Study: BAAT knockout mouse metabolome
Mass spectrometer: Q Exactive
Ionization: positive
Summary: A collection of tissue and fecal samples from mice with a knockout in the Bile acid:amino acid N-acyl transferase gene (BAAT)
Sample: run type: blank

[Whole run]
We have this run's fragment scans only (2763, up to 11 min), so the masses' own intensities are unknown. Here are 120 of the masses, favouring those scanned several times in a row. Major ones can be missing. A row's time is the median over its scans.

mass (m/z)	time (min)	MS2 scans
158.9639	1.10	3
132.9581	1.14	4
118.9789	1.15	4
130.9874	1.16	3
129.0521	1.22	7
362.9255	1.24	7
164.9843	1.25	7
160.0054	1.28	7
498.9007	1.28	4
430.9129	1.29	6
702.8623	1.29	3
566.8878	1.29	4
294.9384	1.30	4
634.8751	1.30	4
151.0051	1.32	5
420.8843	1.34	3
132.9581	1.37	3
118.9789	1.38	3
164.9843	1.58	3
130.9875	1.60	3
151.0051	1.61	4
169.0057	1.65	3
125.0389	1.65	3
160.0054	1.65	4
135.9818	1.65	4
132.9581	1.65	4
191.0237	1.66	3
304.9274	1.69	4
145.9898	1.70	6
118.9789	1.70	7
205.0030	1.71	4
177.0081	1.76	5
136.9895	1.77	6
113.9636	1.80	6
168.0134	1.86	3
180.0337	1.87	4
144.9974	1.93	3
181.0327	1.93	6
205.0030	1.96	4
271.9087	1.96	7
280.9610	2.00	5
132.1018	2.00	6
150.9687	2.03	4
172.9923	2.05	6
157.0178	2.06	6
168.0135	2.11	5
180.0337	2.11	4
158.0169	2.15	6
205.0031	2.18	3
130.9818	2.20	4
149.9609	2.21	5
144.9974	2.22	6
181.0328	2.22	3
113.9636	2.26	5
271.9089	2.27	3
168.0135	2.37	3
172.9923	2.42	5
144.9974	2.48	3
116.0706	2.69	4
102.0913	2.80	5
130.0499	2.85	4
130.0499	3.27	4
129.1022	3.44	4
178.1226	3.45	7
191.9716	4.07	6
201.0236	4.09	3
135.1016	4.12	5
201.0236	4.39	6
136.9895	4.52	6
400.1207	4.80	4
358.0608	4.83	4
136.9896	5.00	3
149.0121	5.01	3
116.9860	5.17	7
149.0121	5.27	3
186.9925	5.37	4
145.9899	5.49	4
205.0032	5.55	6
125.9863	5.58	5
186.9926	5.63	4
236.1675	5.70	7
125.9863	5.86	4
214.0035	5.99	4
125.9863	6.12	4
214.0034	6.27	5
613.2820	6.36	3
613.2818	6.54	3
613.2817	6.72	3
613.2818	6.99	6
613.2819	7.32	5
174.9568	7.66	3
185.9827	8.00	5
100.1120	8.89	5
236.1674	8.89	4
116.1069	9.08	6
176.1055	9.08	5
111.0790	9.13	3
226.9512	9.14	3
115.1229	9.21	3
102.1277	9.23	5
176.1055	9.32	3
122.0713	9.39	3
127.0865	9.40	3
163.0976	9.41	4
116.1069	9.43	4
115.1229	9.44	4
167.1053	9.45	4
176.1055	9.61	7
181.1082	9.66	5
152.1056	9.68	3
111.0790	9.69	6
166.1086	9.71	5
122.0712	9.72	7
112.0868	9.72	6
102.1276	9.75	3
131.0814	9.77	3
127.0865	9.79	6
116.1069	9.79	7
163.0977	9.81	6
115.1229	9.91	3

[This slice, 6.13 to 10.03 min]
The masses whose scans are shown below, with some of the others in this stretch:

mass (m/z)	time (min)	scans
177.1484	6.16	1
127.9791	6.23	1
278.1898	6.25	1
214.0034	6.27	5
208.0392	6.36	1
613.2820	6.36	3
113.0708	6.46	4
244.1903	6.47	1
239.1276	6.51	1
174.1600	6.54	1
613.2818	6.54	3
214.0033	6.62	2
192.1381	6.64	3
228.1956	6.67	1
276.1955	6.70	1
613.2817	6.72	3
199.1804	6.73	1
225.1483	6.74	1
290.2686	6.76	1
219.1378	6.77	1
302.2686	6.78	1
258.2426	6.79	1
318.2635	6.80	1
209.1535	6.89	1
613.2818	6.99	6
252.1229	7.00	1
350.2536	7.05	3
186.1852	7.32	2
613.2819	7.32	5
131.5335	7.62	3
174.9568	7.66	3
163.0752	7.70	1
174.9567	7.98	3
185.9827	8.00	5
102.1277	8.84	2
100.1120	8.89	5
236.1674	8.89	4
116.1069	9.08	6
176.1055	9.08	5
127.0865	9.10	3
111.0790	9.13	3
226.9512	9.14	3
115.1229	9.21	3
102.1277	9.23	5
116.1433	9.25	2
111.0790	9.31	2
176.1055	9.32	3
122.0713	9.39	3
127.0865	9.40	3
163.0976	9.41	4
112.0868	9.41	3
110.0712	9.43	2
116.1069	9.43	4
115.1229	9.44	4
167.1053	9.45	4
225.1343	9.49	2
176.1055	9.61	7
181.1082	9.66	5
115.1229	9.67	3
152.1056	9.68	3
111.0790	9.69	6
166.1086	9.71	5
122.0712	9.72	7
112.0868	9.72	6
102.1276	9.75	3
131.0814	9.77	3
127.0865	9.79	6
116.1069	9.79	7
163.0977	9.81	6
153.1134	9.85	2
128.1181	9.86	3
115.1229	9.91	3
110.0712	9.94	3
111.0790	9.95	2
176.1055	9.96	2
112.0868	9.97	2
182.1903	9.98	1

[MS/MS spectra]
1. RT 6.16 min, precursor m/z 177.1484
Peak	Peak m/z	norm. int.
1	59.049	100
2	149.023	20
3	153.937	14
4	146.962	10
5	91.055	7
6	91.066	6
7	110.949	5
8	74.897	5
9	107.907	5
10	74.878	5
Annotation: Best ion formula, uncertain: C9H21O3+. Confidence 0.53.
Annotated peaks:
- 59.049 C3H7O+

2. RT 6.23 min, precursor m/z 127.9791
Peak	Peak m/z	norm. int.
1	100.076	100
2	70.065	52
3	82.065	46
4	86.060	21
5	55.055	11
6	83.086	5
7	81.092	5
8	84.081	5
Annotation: No annotation.

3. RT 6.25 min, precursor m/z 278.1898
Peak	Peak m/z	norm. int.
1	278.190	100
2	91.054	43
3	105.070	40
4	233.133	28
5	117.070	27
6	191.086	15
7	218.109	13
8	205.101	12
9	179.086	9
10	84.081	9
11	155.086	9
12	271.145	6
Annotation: Putatively Amitriptyline (C20H23N, [M+H]+): CN(C)CCC=C1c2ccccc2CCc2ccccc21.
Annotated peaks:
- 84.081 C5H10N+
- 91.054 C7H7+ benzyl/tropylium
- 105.070 C8H9+
- 117.070 C9H9+
- 155.086 C12H11+
- 179.086 C14H11+ (C6H13N lost)
- 191.086 C15H11+ (C5H13N lost)
- 205.101 C16H13+ (*C=C1c2ccccc2CCc2ccccc21)
- 218.109 C17H14+•
- 233.133 C18H17+ (C2H7N lost)
- 278.190 precursor

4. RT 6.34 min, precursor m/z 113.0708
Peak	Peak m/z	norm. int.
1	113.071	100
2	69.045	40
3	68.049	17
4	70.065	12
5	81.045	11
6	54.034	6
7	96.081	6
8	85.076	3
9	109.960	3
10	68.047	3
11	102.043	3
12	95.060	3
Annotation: The ion is C5H9N2O+. Confidence 1.00.
Annotated peaks:
- 54.034 C3H4N+ (C2H5NO lost)
- 68.049 C4H6N+ (CH3NO lost)
- 69.045 C3H5N2+ (C2H4O lost)
- 70.065 C4H8N+ (HNCO lost)
- 81.045 C4H5N2+ (CH4O lost)
- 85.076 C4H9N2+ (CO lost)
- 95.060 C5H7N2+ (H2O lost)
- 113.071 precursor

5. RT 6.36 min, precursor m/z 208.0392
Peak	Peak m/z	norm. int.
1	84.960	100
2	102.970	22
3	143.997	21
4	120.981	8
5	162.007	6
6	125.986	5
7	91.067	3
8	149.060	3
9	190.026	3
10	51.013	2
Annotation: Probably not a sample metabolite as such: calcium adduct ion, CaC7H10N3O2+. Confidence 0.80.

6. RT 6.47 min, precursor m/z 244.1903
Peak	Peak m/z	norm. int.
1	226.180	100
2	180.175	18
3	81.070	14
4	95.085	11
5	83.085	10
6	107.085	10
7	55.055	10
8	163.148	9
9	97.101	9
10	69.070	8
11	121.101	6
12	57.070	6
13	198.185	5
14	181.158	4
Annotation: Likely formula C13H25NO3 ([M+H]+, ion C13H26NO3+). Confidence 0.97. Class: Fatty Acyls.
Ranked candidates for C13H25NO3 [M+H]+:
- 0.21 13-amino-13-oxotridecanoic acid, NC(=O)CCCCCCCCCCCC(=O)O (in silico)
- 0.79 other
Annotated peaks:
- 55.055 C4H7+
- 57.070 C4H9+
- 69.070 C5H9+
- 81.070 C6H9+
- 83.085 C6H11+
- 95.085 C7H11+
- 97.101 C7H13+
- 107.085 C8H11+
- 121.101 C9H13+
- 163.148 C12H19+
- 180.175 C12H22N+ (CH2O2 + H2O lost)
- 181.158 C12H21O+ (CH5NO2 lost)
- 198.185 C12H24NO+ (CH2O2 lost)
- 226.180 C13H24NO2+ (H2O lost)

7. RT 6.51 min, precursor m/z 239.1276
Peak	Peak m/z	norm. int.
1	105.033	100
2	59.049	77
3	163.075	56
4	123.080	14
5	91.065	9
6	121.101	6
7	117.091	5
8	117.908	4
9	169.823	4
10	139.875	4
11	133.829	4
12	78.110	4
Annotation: Likely formula C13H18O4 ([M+H]+, ion C13H19O4+). Confidence 0.96.
Ranked candidates for C13H18O4 [M+H]+:
- 0.14 2-[2-(2-methoxyethoxy)ethoxy]-1-phenylethanone, COCCOCCOCC(=O)c1ccccc1
- 0.09 1-(2-hydroxypropoxy)propan-2-yl benzoate, CC(O)COCC(C)OC(=O)c1ccccc1
- 0.77 other
Annotated peaks:
- 59.049 C3H7O+
- 105.033 C7H5O+
- 117.091 C6H13O2+
- 121.101 C9H13+
- 123.080 C8H11O+
- 163.075 C10H11O2+ (C3H8O2 lost)

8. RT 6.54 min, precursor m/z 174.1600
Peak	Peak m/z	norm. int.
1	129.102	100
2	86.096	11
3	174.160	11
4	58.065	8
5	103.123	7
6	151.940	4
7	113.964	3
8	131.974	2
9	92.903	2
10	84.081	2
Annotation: The ion is C8H20N3O+. Confidence 1.00.
Ranked candidates for C8H19N3O [M+H]+:
- 0.20 1-[3-(dimethylamino)propyl]-3-ethylurea, CCNC(=O)NCCCN(C)C
- 0.80 other
Annotated peaks:
- 58.065 C3H8N+
- 86.096 C5H12N+ (C3H8N2O lost)
- 103.123 C5H15N2+ (C3H5NO lost)
- 129.102 C6H13N2O+ (C2H7N lost)
- 174.160 precursor

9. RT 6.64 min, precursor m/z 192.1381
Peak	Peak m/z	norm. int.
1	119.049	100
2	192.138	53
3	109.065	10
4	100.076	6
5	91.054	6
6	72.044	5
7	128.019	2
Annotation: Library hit: DEET; C12H17NO; [M+H]+; C(C)N(CC)C(=O)c1cccc(C)c1. (Benzene and substituted derivatives).
Annotated peaks:
- 72.044 C3H6NO+
- 91.054 C7H7+ (*c1cccc(C)c1)
- 100.076 C5H10NO+ (*C(=O)N(CC)CC)
- 109.065 C7H9O+ (C5H9N lost)
- 119.049 C8H7O+ (*C(=O)c1cccc(C)c1)
- 192.138 precursor

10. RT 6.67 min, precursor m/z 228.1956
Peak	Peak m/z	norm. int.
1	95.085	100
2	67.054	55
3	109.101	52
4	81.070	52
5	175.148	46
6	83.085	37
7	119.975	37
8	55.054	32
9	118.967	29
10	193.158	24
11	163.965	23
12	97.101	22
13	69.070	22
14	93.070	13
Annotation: The ion is C13H26NO2+. Confidence 0.99.
Annotated peaks:
- 55.054 C4H7+
- 67.054 C5H7+
- 69.070 C5H9+
- 81.070 C6H9+
- 83.085 C6H11+
- 93.070 C7H9+
- 95.085 C7H11+
- 97.101 C7H13+
- 109.101 C8H13+
- 175.148 C13H19+ (2 H2O + NH3 lost)
- 193.158 C13H21O+ (H2O + NH3 lost)

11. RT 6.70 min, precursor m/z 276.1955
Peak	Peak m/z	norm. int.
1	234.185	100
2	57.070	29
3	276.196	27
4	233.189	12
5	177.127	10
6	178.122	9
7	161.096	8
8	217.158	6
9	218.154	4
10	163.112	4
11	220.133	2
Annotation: The ion is C17H26NO2+. Confidence 0.93.
Annotated peaks:
- 57.070 C4H9+
- 161.096 C11H13O+
- 177.127 C12H17O+ (C5H9NO lost)
- 178.122 C11H16NO+ (C6H10O lost)
- 217.158 C15H21O+ (C2H5NO lost)
- 218.154 C14H20NO+ (C3H6O lost)
- 233.189 C16H25O+ (HNCO lost)
- 234.185 C15H24NO+ (C2H2O lost)
- 276.196 precursor

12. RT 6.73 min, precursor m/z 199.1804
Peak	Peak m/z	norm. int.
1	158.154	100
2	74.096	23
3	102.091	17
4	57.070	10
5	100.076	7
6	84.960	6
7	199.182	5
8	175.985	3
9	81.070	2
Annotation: The ion is C11H23N2O+. Confidence 0.99. Class: Organic carbonic acids and derivatives.
Annotated peaks:
- 57.070 C4H9+
- 74.096 C4H12N+
- 100.076 C5H10NO+ (C6H13N lost)
- 102.091 C5H12NO+ (C6H11N lost)
- 158.154 C9H20NO+ (C2H3N lost)
- 199.182 precursor

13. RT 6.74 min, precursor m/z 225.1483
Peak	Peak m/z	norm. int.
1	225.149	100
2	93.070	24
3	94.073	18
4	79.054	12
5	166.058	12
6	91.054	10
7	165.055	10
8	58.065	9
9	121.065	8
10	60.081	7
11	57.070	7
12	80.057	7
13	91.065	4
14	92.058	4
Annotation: The ion is C13H21O3+. Confidence 0.99.
Annotated peaks:
- 57.070 C4H9+
- 79.054 C6H7+
- 91.054 C7H7+
- 93.070 C7H9+
- 121.065 C8H9O+
- 225.149 precursor

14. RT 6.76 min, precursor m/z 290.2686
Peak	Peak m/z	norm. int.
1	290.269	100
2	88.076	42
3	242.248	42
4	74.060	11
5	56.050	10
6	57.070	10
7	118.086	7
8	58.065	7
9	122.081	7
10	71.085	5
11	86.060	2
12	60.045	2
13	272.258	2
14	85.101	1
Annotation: The ion is C16H36NO3+. Confidence 0.99. Class: Organonitrogen compounds.
Annotated peaks:
- 56.050 C3H6N+
- 57.070 C4H9+
- 58.065 C3H8N+
- 60.045 C2H6NO+
- 71.085 C5H11+
- 74.060 C3H8NO+
- 86.060 C4H8NO+
- 88.076 C4H10NO+
- 118.086 C5H12NO2+
- 122.081 C4H12NO3+
- 242.248 C15H32NO+ (CH4O2 lost)
- 272.258 C16H34NO2+ (H2O lost)
- 290.269 precursor

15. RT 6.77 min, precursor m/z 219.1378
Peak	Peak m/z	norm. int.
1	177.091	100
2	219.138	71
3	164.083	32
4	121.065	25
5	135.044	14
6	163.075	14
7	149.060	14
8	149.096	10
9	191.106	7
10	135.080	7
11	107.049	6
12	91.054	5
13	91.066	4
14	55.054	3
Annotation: The ion is C14H19O2+. Confidence 0.99.
Ranked candidates for C14H18O2 [M+H]+:
- 0.12 2,2,7,7-tetramethyl-3,6-dihydrofuro[3,2-g][1]benzofuran, CC1(C)Cc2ccc3c(c2O1)OC(C)(C)C3
- 0.05 3,8-dimethyl-2,3,4,7,8,9-hexahydropyrano[2,3-g]chromene, CC1COc2cc3c(cc2C1)OCC(C)C3
- 0.04 2,2-dimethyl-7-(2-methylprop-2-enoxy)-3H-1-benzofuran, C=C(C)COc1cccc2c1OC(C)(C)C2
- 0.79 other
Annotated peaks:
- 91.054 C7H7+
- 107.049 C7H7O+
- 121.065 C8H9O+ (C6H10O lost)
- 135.044 C8H7O2+ (C6H12 lost)
- 135.080 C9H11O+ (C5H8O lost)
- 149.060 C9H9O2+ (C5H10 lost)
- 149.096 C10H13O+ (C4H6O lost)
- 163.075 C10H11O2+ (C4H8 lost)
- 164.083 C10H12O2+•
- 177.091 C11H13O2+ (C3H6 lost)
- 191.106 C12H15O2+ (C2H4 lost)
- 219.138 precursor

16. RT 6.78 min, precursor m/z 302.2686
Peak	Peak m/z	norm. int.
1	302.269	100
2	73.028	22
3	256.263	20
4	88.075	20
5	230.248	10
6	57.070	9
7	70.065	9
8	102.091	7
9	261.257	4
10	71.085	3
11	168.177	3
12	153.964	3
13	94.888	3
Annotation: Likely formula C17H35NO3 ([M+H]+, ion C17H36NO3+). Confidence 0.75.
Annotated peaks:
- 57.070 C4H9+
- 70.065 C4H8N+
- 71.085 C5H11+
- 73.028 C3H5O2+
- 88.075 C4H10NO+
- 102.091 C5H12NO+
- 230.248 C14H32NO+ (C3H4O2 lost)
- 256.263 C16H34NO+ (CH2O2 lost)
- 302.269 precursor

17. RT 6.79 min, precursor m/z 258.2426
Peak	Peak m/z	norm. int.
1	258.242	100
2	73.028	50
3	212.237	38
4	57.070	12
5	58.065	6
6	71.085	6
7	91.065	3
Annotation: Likely formula C15H31NO2 ([M+H]+, ion C15H32NO2+). Confidence 0.85. Class: Carboxylic acids and derivatives.
Annotated peaks:
- 57.070 C4H9+
- 58.065 C3H8N+
- 71.085 C5H11+
- 73.028 C3H5O2+
- 212.237 C14H30N+ (CH2O2 lost)
- 258.242 precursor

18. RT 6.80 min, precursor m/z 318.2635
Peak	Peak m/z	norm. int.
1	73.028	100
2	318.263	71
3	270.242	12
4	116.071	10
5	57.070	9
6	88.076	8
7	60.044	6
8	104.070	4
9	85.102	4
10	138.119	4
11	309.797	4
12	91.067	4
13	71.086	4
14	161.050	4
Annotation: Best ion formula, uncertain: C17H36NO4+. Confidence 0.88.
Annotated peaks:
- 57.070 C4H9+
- 60.044 C2H6NO+
- 73.028 C3H5O2+
- 85.102 C6H13+
- 88.076 C4H10NO+
- 104.070 C4H10NO2+
- 116.071 C5H10NO2+
- 270.242 C16H32NO2+ (CH4O2 lost)
- 318.263 precursor

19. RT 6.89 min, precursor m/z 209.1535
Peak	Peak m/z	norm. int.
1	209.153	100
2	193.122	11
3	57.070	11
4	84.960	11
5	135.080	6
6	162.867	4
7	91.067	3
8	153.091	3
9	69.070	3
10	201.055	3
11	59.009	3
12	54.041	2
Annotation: The ion is C13H21O2+. Confidence 0.92.
Annotated peaks:
- 57.070 C4H9+
- 69.070 C5H9+
- 135.080 C9H11O+ (C4H10O lost)
- 153.091 C9H13O2+ (C4H8 lost)
- 193.122 C12H17O2+ (CH4 lost)
- 209.153 precursor

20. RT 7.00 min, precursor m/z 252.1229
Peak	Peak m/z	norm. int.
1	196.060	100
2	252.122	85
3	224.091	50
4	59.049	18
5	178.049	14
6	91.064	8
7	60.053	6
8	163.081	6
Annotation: Likely CCOC(=O)c1cc(C(=O)OCC)c(C)nc1C (C13H17NO4, [M+H]+). Confidence 0.72.
Ranked candidates for C13H17NO4 [M+H]+:
- 0.72 CCOC(=O)c1cc(C(=O)OCC)c(C)nc1C
- 0.08 diethyl 2-ethylpyridine-3,5-dicarboxylate, CCOC(=O)c1cnc(CC)c(C(=O)OCC)c1
- 0.20 other
Annotated peaks:
- 59.049 C3H7O+
- 178.049 C9H8NO3+ (C4H10O lost)
- 196.060 C9H10NO4+ (C4H8 lost)
- 224.091 C11H14NO4+ (C2H4 lost)
- 252.122 precursor

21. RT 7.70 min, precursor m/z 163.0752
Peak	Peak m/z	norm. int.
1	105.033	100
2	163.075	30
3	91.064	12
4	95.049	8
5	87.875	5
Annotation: Likely formula C10H10O2 ([M+H]+, ion C10H11O2+). Confidence 0.93.
Ranked candidates for C10H10O2 [M+H]+:
- 0.34 Allyl benzoate, C=CCOC(=O)c1ccccc1
- 0.19 Benzoylacetone, CC(=O)CC(=O)c1ccccc1
- 0.08 1-(7-methoxycyclohepta-1,3,4,6-tetraen-1-yl)ethanone, COC1=CC=C=CC=C1C(C)=O
- 0.39 other
Annotated peaks:
- 95.049 C6H7O+ (C4H4O lost)
- 105.033 C7H5O+ (C3H6O lost)
- 163.075 precursor

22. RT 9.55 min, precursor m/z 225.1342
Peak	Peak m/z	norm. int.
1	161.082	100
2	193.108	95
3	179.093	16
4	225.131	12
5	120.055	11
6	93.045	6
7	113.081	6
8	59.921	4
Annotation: The ion is C10H17N4O2+. Confidence 0.97.
Annotated peaks:
- 93.045 C5H5N2+
- 113.081 C4H9N4+
- 120.055 C6H6N3+
- 161.082 C8H9N4+
- 179.093 C8H11N4O+ (C2H6O lost)
- 193.108 C9H13N4O+ (CH4O lost)

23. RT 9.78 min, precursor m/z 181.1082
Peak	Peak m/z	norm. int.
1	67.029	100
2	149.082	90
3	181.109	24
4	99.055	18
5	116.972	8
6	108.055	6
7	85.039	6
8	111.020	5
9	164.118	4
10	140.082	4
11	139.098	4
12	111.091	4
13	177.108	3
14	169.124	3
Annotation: Best ion formula, uncertain: C8H13N4O+. Confidence 0.81.
Annotated peaks:
- 67.029 C3H3N2+
- 85.039 C3H5N2O+ (C5H8N2 lost)
- 99.055 C4H7N2O+ (C4H6N2 lost)
- 108.055 C5H6N3+ (C3H7NO lost)
- 140.082 C6H10N3O+ (C2H3N lost)
- 149.082 C7H9N4+ (CH4O lost)
- 181.109 precursor

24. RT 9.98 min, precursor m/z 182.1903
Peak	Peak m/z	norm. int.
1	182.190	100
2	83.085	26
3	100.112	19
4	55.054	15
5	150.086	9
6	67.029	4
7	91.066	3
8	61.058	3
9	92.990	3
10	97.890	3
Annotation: The ion is C12H24N+. Confidence 1.00.
Annotated peaks:
- 55.054 C4H7+
- 83.085 C6H11+ (C6H13N lost)
- 100.112 C6H14N+ (C6H10 lost)
- 182.190 precursor

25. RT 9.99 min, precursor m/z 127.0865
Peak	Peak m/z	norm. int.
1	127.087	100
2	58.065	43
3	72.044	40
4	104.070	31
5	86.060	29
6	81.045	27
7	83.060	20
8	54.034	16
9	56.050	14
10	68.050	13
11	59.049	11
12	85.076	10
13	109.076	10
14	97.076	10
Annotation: The ion is C6H11N2O+. Confidence 1.00.
Annotated peaks:
- 54.034 C3H4N+ (C3H7NO lost)
- 56.050 C3H6N+ (C3H5NO lost)
- 58.065 C3H8N+ (C3H3NO lost)
- 59.049 C3H7O+ (C3H4N2 lost)
- 68.050 C4H6N+ (C2H5NO lost)
- 72.044 C3H6NO+ (C3H5N lost)
- 81.045 C4H5N2+ (C2H6O lost)
- 83.060 C4H7N2+ (C2H4O lost)
- 85.076 C4H9N2+ (C2H2O lost)
- 86.060 C4H8NO+ (C2H3N lost)
- 97.076 C5H9N2+ (CH2O lost)
- 109.076 C6H9N2+ (H2O lost)
- 127.087 precursor

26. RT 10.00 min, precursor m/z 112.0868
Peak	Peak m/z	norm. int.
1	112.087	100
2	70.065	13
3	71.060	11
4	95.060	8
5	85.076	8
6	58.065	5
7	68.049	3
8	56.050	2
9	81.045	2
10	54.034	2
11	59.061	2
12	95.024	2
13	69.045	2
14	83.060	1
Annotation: The ion is C5H10N3+. Confidence 1.00.
Annotated peaks:
- 54.034 C3H4N+ (C2H6N2 lost)
- 56.050 C3H6N+ (C2H4N2 lost)
- 58.065 C3H8N+ (C2H2N2 lost)
- 59.061 C2H7N2+ (C3H3N lost)
- 68.049 C4H6N+ (CH4N2 lost)
- 69.045 C3H5N2+ (C2H5N lost)
- 70.065 C4H8N+ (CH2N2 lost)
- 71.060 C3H7N2+ (C2H3N lost)
- 81.045 C4H5N2+ (CH5N lost)
- 83.060 C4H7N2+ (CH3N lost)
- 85.076 C4H9N2+ (HCN lost)
- 95.060 C5H7N2+ (NH3 lost)
- 112.087 precursor

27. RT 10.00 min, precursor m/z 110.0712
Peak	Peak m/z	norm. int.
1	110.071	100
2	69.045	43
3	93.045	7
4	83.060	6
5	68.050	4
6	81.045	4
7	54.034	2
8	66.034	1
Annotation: The ion is C5H8N3+. Confidence 1.00.
Annotated peaks:
- 68.050 C4H6N+ (CH2N2 lost)
- 69.045 C3H5N2+ (C2H3N lost)
- 81.045 C4H5N2+ (CH3N lost)
- 83.060 C4H7N2+ (HCN lost)
- 93.045 C5H5N2+ (NH3 lost)
- 110.071 precursor

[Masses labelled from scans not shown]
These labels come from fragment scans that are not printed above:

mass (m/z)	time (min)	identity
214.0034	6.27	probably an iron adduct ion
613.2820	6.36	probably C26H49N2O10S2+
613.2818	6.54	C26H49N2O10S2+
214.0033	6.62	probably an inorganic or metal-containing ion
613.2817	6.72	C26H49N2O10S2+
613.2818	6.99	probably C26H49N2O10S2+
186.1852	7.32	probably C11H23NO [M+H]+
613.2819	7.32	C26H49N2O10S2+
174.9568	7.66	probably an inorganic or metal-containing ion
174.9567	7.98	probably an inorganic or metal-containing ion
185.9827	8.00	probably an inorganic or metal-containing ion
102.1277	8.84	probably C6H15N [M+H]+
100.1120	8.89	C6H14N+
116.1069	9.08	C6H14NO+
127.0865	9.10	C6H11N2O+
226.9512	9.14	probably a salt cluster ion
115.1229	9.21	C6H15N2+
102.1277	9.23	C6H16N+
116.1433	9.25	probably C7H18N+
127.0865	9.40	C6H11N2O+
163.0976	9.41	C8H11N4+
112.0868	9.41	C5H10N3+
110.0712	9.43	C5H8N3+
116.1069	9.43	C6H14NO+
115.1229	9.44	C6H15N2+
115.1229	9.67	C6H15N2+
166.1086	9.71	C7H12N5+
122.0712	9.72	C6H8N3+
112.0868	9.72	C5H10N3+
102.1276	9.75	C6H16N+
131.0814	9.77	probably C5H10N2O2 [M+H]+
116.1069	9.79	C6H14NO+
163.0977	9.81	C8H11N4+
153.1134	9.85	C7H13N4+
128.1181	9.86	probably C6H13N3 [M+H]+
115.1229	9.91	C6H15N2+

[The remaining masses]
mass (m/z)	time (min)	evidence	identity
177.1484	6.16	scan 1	tentatively C9H21O3+
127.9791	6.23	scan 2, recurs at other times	unknown (perhaps background, or a peak's tail)
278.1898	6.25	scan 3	putatively Amitriptyline, C20H23N [M+H]+
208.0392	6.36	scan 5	probably a calcium adduct ion
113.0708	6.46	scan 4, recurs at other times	C5H9N2O+ (perhaps background, or a peak's tail)
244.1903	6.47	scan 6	probably C13H25NO3 [M+H]+
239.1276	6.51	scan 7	probably C13H18O4 [M+H]+
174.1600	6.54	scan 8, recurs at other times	C8H20N3O+ (perhaps background, or a peak's tail)
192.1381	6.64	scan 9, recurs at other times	putatively DEET, C12H17NO [M+H]+ (perhaps background, or a peak's tail)
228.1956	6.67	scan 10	C13H26NO2+
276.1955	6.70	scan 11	C17H26NO2+
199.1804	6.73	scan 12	C11H23N2O+
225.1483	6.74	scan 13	C13H21O3+
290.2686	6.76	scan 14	C16H36NO3+
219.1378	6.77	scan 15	C14H19O2+
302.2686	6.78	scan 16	probably C17H35NO3 [M+H]+
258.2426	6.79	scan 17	probably C15H31NO2 [M+H]+
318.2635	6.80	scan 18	tentatively C17H36NO4+
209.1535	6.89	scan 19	C13H21O2+
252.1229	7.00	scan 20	likely CCOC(=O)c1cc(C(=O)OCC)c(C)nc1C, C13H17NO4 [M+H]+
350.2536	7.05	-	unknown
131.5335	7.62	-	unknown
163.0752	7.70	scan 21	probably C10H10O2 [M+H]+
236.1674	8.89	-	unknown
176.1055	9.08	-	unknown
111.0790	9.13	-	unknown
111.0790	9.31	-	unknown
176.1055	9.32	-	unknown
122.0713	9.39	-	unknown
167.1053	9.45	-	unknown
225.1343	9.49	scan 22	C10H17N4O2+
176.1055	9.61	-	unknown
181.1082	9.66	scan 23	tentatively C8H13N4O+
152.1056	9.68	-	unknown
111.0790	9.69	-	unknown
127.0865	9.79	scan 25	C6H11N2O+
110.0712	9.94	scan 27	C5H8N3+
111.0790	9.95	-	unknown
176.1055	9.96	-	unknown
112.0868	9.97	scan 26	C5H10N3+
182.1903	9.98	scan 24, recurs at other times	C12H24N+ (perhaps background, or a peak's tail)